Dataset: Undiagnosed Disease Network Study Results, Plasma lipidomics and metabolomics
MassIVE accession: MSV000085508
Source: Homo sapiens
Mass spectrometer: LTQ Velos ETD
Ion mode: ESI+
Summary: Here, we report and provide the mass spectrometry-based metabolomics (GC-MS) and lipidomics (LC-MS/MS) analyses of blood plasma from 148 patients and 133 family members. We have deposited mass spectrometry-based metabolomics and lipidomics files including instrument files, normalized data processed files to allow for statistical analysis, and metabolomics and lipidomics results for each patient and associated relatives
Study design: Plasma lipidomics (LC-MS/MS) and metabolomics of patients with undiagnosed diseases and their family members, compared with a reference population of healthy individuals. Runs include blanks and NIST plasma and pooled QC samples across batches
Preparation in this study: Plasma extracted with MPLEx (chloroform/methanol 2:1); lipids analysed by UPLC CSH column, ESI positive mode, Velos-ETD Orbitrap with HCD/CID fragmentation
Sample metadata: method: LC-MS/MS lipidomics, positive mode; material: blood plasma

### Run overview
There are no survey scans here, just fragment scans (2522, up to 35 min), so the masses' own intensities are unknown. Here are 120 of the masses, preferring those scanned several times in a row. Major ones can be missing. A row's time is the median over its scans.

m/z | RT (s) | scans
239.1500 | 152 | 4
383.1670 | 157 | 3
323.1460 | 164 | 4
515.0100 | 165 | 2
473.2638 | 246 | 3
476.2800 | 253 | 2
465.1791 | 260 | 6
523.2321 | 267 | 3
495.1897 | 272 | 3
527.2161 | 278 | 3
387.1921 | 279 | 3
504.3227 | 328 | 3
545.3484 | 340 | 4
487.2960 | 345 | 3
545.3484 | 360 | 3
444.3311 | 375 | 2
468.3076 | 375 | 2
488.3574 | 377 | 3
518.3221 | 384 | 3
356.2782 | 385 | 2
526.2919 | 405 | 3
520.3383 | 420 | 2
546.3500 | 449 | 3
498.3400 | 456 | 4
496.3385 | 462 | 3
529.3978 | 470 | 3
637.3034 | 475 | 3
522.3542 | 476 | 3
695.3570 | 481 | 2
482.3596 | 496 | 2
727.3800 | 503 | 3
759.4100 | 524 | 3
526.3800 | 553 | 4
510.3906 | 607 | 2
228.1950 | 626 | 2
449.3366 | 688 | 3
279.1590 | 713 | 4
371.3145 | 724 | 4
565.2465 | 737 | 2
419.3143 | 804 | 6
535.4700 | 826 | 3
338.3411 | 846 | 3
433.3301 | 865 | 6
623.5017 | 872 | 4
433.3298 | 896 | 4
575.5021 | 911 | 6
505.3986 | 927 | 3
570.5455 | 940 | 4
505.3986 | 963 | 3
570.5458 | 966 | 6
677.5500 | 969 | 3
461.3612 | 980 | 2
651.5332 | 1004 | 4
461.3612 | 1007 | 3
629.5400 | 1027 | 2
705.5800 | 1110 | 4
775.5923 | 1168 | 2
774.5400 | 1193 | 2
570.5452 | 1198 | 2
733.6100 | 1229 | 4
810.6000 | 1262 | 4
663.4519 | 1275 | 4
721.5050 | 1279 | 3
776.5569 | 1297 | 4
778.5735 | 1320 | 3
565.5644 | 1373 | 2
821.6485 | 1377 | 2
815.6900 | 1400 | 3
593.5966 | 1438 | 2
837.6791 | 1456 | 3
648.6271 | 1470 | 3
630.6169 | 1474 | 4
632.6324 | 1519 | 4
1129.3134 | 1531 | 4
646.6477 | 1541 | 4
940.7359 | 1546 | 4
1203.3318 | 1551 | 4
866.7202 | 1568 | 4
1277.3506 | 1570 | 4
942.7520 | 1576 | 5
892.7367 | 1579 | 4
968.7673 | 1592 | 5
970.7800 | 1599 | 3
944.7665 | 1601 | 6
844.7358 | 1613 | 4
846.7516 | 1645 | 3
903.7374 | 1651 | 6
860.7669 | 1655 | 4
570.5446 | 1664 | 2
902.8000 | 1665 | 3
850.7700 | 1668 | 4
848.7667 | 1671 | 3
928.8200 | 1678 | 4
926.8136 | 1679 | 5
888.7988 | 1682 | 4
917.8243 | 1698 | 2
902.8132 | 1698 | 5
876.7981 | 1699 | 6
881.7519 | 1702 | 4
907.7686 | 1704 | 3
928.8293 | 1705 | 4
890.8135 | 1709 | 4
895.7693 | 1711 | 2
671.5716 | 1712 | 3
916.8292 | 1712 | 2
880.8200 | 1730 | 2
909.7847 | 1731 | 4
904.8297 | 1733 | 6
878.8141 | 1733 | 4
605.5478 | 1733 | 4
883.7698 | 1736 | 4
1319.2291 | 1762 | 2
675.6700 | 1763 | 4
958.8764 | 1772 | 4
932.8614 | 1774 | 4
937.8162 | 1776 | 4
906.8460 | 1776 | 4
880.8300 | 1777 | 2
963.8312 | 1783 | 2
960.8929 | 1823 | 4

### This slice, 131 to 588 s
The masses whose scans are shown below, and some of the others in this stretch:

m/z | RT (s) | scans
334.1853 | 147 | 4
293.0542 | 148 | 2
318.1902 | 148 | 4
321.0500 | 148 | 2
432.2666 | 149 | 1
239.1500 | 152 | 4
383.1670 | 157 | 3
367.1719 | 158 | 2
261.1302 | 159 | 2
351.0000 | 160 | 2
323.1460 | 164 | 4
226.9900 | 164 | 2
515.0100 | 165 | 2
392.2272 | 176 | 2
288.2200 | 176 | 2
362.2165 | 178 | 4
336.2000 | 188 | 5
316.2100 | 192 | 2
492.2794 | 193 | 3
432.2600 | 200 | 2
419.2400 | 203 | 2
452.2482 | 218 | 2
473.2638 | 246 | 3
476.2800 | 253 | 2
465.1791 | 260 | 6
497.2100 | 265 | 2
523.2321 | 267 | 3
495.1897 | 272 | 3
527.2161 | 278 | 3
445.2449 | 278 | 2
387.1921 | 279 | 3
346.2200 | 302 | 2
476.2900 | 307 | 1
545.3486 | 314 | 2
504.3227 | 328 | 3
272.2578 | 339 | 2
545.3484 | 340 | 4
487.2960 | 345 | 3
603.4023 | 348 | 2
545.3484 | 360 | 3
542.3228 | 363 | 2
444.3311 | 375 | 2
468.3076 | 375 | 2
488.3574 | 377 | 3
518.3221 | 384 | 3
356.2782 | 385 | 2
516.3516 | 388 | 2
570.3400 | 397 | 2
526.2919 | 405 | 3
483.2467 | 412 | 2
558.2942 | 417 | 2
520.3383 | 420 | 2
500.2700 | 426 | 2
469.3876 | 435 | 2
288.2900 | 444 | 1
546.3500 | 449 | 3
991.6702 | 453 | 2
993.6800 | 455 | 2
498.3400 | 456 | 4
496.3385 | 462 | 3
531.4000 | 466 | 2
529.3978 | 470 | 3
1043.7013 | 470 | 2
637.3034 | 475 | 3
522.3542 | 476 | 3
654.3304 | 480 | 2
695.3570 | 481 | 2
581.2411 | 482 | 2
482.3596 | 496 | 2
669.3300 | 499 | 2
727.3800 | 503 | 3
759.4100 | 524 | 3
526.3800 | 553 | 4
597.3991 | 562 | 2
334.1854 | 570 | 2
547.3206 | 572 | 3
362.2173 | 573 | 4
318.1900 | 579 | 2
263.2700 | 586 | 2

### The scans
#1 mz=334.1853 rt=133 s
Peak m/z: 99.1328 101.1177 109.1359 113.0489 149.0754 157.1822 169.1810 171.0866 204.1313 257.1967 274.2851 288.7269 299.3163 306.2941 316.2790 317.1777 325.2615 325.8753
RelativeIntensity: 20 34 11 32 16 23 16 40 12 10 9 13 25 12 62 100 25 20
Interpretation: Composition C15H28NO7+; not identified further. A better scan would help confirm this. Much of the strong signal is not assigned to this ion.

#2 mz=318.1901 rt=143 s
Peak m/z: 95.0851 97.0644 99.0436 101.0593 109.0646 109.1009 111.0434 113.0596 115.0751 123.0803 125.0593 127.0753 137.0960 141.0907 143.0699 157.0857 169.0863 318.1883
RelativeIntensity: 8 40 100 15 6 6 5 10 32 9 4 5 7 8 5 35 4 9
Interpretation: Likely formula C15H24O6 ([M+NH4]+, ion C15H28NO6+). Confidence 0.88.
Ranked candidates for C15H24O6 [M+NH4]+:
CC=COC1C(C2COC(C)(C)O2)OC2OC(C)(C)OC21 (0.11)
none of these (0.89)
Assigned peaks:
95.0851 = C7H11+
97.0644 = C6H9O+
99.0436 = C5H7O2+
101.0593 = C5H9O2+
109.0646 = C7H9O+
109.1009 = C8H13+
111.0434 = C6H7O2+
113.0596 = C6H9O2+
115.0751 = C6H11O2+
123.0803 = C8H11O+
125.0593 = C7H9O2+
127.0753 = C7H11O2+
137.0960 = C9H13O+
141.0907 = C8H13O2+
143.0699 = C7H11O3+
157.0857 = C8H13O3+
169.0863 = C9H13O3+
318.1883 = C15H28NO6+ precursor

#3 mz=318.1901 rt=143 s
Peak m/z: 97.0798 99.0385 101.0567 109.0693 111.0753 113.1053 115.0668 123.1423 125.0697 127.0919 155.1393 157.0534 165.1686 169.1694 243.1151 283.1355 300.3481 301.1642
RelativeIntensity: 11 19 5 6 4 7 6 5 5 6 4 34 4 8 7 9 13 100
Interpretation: Likely formula C15H24O6 ([M+NH4]+, ion C15H28NO6+). A better scan would help confirm this. Confidence 0.84.
Ranked candidates for C15H24O6 [M+NH4]+:
CC=COC1C(C2COC(C)(C)O2)OC2OC(C)(C)OC21 (0.10)
none of these (0.90)
Assigned peaks:
301.1642 = C15H25O6+ (loss of NH3)

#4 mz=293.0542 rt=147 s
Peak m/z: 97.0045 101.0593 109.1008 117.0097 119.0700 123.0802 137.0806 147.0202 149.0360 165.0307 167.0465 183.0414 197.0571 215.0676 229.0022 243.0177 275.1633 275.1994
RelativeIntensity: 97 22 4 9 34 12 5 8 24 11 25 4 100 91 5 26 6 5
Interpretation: Likely inorganic or metal-containing ion. A better scan would help confirm this. Confidence 0.78.

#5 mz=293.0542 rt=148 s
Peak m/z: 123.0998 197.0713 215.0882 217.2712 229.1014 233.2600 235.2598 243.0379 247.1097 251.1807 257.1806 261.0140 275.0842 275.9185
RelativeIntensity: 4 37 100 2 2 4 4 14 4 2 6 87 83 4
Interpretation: Likely inorganic or metal-containing ion. A better scan would help confirm this. Confidence 0.78.

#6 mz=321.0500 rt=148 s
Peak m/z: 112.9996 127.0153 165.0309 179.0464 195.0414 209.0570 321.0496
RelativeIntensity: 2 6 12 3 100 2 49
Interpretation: Ranked ion formulas (unconfirmed): C8H19O9P2+, score 0.15. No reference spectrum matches.

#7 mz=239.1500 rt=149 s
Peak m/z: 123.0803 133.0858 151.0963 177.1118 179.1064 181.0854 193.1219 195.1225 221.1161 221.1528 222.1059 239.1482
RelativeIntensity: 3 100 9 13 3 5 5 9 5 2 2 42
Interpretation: Small ions: 151.0963 C6H15O4+, 133.0858 C6H13O3+. Possible markers: 133.0858 (polyethylene glycol unit). Formula: undetermined. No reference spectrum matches.

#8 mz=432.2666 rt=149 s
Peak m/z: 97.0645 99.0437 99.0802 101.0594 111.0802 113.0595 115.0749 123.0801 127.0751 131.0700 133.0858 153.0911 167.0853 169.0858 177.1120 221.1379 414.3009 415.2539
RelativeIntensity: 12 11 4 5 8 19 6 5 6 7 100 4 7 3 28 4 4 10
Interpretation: Small ions: 133.0858 C6H13O3+, 131.0700 C6H11O3+, 127.0751 C7H11O2+, 123.0801 C8H11O+, 115.0749 C6H11O2+, 113.0595 C6H9O2+, 111.0802 C7H11O+, 101.0594 C5H9O2+, 99.0437 C5H7O2+, 97.0645 C6H9O+. Possible markers: 133.0858 (polyethylene glycol unit). Formula: undetermined. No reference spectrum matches.

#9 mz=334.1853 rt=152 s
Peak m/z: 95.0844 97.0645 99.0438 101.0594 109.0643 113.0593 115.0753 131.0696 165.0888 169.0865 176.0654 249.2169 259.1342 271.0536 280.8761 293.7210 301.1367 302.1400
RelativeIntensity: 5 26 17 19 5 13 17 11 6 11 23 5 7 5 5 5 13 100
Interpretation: Tentative composition C15H28NO7+. This spectrum alone may not be enough to confirm it.

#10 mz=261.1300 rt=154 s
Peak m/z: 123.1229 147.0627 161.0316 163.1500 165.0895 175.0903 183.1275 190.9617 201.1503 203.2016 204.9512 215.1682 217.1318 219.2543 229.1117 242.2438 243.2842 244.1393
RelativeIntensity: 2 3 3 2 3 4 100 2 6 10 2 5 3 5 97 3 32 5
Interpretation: Composition C10H22NaO6+; not identified further. This ion alone may not settle the call. Much of the strong signal is not assigned to this ion.

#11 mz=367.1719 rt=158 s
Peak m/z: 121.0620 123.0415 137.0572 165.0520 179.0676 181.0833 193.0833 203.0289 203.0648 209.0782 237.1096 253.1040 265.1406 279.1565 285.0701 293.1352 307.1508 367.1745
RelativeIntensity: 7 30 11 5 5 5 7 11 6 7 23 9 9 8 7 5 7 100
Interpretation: Mass differences fit C2H4O2 to 307.1508. Formula: undetermined. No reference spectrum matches.

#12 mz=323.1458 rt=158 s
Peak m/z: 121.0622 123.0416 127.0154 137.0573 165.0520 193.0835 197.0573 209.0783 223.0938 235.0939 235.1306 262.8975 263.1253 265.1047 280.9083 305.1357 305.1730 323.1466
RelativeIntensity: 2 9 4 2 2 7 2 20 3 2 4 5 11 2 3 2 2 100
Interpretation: Likely formula C15H24O6 ([M+Na]+, ion C15H24NaO6+). Confidence 0.73.
Assigned peaks:
121.0622 = C6H10NaO+
123.0416 = C5H8NaO2+
137.0573 = C6H10NaO2+
165.0520 = C7H10NaO3+
193.0835 = C9H14NaO3+
209.0783 = C9H14NaO4+
223.0938 = C10H16NaO4+
235.0939 = C11H16NaO4+ (loss of C4H8O2)
235.1306 = C12H20NaO3+ (loss of C3H4O3)
263.1253 = C13H20NaO4+ (loss of C2H4O2)
265.1047 = C12H18NaO5+ (loss of C3H6O)
305.1357 = C15H22NaO5+ (loss of H2O)
323.1466 = C15H24NaO6+ precursor

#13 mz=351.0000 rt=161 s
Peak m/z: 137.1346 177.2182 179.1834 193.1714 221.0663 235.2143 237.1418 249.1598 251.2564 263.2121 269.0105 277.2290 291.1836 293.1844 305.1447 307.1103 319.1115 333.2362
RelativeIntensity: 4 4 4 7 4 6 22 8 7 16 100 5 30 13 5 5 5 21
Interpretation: Reads as salt cluster ion (C8H12O8Na5+). A better scan would help confirm this. Confidence 0.86.

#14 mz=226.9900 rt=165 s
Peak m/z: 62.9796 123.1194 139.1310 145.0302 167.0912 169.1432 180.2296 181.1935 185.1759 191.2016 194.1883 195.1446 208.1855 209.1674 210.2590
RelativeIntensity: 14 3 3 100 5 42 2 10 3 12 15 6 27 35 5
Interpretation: Likely inorganic or metal-containing ion. A better scan would help confirm this. Confidence 0.77.

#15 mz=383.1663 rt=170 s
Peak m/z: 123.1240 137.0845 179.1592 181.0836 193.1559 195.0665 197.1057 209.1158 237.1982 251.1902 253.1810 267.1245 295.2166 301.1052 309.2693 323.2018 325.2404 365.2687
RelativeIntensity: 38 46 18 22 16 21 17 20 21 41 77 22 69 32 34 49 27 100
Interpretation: Tentative composition C17H28NaO8+. A better scan would help confirm this.

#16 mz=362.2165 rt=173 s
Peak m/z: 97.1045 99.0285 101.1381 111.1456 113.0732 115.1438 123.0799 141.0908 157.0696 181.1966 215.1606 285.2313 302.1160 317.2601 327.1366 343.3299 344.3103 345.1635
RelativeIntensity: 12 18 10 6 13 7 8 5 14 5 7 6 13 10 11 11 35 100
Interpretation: Composition C17H32NO7+; not identified further. A better scan would help confirm this. Much of the strong signal is not assigned to this ion.

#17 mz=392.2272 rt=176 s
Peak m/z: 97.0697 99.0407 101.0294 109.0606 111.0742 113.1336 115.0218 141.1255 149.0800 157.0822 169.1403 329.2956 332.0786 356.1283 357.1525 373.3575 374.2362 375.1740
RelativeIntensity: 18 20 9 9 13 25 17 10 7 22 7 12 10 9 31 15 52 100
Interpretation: Tentative composition C19H30N5O4+. A better scan would help confirm this. Much of the strong signal is not assigned to this ion.

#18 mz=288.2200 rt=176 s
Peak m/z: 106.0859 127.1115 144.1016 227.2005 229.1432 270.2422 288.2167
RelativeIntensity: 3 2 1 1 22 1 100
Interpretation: Formula: undetermined. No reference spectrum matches.

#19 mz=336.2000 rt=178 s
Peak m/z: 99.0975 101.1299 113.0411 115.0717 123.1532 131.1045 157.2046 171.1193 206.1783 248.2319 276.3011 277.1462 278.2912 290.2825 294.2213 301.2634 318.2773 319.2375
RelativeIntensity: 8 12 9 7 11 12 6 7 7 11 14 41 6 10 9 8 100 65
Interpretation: Tentative composition C15H30NO7+. This ion alone may not settle the call. Much of the strong signal is not assigned to this ion.

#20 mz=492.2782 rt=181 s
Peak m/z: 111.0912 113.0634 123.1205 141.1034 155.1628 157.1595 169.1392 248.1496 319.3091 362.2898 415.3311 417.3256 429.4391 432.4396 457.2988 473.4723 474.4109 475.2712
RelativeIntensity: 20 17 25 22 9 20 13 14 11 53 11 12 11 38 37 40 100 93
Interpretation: Composition C23H42NO10+; not identified further. A better scan would help confirm this. Much of the strong signal is not assigned to this ion.

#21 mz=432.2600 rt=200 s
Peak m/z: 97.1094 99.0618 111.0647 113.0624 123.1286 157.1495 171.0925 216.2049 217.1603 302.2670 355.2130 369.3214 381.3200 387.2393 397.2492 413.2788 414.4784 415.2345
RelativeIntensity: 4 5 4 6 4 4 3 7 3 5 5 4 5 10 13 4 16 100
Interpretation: Mass differences fit NH3 to 415.2345, CH3NO to 387.2393. Ranked ion formulas (unconfirmed): C25H35N3NaO2+, score 0.12. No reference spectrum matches.

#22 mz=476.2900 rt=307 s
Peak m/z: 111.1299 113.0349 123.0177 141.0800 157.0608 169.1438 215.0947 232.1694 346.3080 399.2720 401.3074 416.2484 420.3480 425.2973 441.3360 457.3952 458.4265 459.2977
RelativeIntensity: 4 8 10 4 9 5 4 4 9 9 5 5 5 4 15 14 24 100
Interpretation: Small ions: 169.1438 C8H17N4+, 157.0608 C6H9N2O3+. Formula: undetermined. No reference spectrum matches.

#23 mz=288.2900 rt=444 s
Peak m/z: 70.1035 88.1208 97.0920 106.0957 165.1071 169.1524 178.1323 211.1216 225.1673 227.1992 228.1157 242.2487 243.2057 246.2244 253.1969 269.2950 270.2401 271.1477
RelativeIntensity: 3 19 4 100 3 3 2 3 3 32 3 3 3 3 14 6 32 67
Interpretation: Tentative composition C17H38NO2+. A better scan would help confirm this.

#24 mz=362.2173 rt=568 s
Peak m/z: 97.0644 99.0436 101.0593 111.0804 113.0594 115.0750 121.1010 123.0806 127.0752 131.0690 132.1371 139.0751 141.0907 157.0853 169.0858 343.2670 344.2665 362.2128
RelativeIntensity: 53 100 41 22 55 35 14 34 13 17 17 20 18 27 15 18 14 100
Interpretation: Likely formula C17H28O7 ([M+NH4]+, ion C17H32NO7+). Confidence 0.77.
Assigned peaks:
97.0644 = C6H9O+
99.0436 = C5H7O2+
101.0593 = C5H9O2+
111.0804 = C7H11O+
113.0594 = C6H9O2+
115.0750 = C6H11O2+
121.1010 = C9H13+
123.0806 = C8H11O+
127.0752 = C7H11O2+
131.0690 = C6H11O3+
139.0751 = C8H11O2+
141.0907 = C8H13O2+
157.0853 = C8H13O3+
169.0858 = C9H13O3+
362.2128 = C17H32NO7+ precursor

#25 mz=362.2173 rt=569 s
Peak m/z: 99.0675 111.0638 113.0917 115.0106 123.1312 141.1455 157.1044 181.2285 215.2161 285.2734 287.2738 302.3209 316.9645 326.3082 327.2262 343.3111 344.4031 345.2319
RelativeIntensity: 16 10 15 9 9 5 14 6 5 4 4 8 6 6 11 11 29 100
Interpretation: Composition C17H32NO7+; not identified further. A better scan would help confirm this.

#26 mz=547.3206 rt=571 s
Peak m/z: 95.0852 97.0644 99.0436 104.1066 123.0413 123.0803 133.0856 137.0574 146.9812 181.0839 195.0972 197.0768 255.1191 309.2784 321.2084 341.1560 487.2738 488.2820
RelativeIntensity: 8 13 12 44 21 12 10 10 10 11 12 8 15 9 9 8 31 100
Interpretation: Small ions: 133.0856 C6H13O3+, 123.0803 C8H11O+, 104.1066 C5H14NO+, 99.0436 C5H7O2+, 97.0644 C6H9O+, 95.0852 C7H11+. Possible markers: 104.1066 (choline). Formula: undetermined. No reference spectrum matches.

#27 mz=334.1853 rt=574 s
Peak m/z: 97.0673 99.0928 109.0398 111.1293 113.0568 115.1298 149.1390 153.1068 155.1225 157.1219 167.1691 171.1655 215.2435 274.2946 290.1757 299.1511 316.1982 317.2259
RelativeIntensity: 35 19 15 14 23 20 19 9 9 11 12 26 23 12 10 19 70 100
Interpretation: Small ions: 157.1219 C9H17O2+, 149.1390 C5H17N4O+, 109.0398 C5H5N2O+. Formula: undetermined. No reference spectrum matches.

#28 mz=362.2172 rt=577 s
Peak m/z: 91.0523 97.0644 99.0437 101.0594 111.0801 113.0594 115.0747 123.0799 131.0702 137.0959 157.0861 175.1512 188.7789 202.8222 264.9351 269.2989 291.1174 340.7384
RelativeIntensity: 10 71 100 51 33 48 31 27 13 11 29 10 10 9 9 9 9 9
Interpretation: Likely formula C17H28O7 ([M+NH4]+, ion C17H32NO7+). Confidence 0.78.
Assigned peaks:
97.0644 = C6H9O+
99.0437 = C5H7O2+
101.0594 = C5H9O2+
111.0801 = C7H11O+
113.0594 = C6H9O2+
115.0747 = C6H11O2+
123.0799 = C8H11O+
131.0702 = C6H11O3+
137.0959 = C9H13O+
157.0861 = C8H13O3+

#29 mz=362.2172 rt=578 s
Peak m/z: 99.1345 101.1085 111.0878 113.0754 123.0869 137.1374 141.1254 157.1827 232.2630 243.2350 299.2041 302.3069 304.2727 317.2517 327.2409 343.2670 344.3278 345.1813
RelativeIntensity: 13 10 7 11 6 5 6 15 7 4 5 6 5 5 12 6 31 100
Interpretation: Composition C17H32NO7+; not identified further. A better scan would help confirm this.

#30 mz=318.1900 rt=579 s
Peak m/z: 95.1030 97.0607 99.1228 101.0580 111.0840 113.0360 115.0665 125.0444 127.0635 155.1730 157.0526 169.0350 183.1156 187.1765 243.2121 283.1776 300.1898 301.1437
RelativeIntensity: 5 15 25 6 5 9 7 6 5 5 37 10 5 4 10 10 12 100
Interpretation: Composition C15H28NO6+; not identified further. A better scan would help confirm this. Much of the strong signal is not assigned to this ion.

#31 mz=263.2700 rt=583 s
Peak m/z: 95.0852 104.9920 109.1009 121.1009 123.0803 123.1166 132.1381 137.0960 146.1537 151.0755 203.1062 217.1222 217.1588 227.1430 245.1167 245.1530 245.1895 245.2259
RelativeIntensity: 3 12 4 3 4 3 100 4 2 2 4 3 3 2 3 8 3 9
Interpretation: Tentative composition C14H35N2O2+. Confidence 0.74.
Assigned peaks:
132.1381 = C7H18NO+

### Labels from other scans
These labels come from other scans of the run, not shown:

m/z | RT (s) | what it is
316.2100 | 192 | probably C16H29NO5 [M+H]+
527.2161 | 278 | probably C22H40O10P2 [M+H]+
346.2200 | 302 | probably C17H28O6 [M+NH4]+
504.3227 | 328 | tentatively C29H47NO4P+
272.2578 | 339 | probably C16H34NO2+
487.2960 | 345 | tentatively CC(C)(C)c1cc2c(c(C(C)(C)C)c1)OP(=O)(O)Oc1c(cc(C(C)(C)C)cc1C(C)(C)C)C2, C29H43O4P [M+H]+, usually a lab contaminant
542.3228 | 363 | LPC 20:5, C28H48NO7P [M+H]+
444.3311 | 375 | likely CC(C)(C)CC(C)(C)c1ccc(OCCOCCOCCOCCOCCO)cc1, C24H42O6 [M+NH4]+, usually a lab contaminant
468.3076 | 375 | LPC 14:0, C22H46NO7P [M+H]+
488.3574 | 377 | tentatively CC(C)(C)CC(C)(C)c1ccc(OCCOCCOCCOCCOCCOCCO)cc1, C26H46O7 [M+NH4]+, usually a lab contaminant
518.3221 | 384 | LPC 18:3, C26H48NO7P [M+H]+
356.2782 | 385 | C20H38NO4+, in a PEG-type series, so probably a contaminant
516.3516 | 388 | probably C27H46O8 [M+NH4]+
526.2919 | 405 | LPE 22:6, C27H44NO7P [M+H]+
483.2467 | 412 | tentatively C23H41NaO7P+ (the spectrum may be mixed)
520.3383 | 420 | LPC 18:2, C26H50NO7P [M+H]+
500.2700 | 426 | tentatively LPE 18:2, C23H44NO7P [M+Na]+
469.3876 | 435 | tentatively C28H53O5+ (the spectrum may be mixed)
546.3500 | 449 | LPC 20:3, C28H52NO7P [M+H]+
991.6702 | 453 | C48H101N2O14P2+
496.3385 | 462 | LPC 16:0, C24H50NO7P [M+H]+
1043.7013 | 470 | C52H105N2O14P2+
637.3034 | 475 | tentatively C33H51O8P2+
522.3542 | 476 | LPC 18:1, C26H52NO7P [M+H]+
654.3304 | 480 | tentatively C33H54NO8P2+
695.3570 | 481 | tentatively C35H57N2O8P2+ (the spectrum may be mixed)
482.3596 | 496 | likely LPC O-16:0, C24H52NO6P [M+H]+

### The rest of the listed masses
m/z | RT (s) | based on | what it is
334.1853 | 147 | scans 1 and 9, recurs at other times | probably C15H28NO7+ (the spectrum may be mixed) (perhaps background, or a peak's tail)
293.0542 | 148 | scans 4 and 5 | probably an inorganic or metal-containing ion
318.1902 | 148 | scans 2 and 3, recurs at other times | probably C15H24O6 [M+NH4]+ (perhaps background, or a peak's tail)
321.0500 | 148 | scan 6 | not assigned
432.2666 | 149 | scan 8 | not assigned
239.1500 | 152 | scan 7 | not assigned
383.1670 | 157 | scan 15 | tentatively C17H28NaO8+
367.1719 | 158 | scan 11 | not assigned
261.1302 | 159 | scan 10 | probably C10H22NaO6+ (the spectrum may be mixed)
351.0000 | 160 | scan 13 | probably a salt cluster ion
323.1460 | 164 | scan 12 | probably C15H24O6 [M+Na]+
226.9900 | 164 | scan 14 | probably an inorganic or metal-containing ion
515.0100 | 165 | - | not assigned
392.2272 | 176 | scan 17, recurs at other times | tentatively C19H30N5O4+ (the spectrum may be mixed) (perhaps background, or a peak's tail)
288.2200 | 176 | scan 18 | not assigned
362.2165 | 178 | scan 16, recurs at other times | probably C17H32NO7+ (the spectrum may be mixed) (perhaps background, or a peak's tail)
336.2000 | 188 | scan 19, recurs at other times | tentatively C15H30NO7+ (the spectrum may be mixed) (perhaps background, or a peak's tail)
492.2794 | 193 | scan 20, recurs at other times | probably C23H42NO10+ (the spectrum may be mixed) (perhaps background, or a peak's tail)
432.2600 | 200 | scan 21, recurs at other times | not assigned (perhaps background, or a peak's tail)
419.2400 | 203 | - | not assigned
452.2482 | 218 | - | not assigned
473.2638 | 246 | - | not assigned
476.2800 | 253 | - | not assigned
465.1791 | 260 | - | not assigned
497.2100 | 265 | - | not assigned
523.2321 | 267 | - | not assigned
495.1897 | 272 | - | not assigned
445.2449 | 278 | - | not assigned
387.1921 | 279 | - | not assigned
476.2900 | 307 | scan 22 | not assigned
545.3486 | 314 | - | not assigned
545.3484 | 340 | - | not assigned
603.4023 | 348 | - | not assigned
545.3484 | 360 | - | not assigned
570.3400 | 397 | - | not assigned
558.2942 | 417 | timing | probably [M+K]+ of the molecule that gives 520.3383 (LPC 18:2)
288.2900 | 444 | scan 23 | tentatively C17H38NO2+
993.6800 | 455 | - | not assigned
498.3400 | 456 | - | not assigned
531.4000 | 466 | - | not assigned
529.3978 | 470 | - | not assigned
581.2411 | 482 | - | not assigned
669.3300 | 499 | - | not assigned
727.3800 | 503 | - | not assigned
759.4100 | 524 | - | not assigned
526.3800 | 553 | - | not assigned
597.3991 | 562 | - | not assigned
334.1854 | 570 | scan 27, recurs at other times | not assigned (perhaps background, or a peak's tail)
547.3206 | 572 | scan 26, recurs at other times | not assigned (perhaps background, or a peak's tail)
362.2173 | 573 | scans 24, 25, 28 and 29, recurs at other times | probably C17H28O7 [M+NH4]+ (perhaps background, or a peak's tail)
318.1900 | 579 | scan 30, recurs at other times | probably C15H28NO6+ (the spectrum may be mixed) (perhaps background, or a peak's tail)
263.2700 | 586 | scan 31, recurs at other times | tentatively C14H35N2O2+ (perhaps background, or a peak's tail)

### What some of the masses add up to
- At 420 s, 2 masses probably come from one molecule, LPC 18:2 (C26H50NO7P): 520.3383 [M+H]+ and 558.2942 [M+K]+.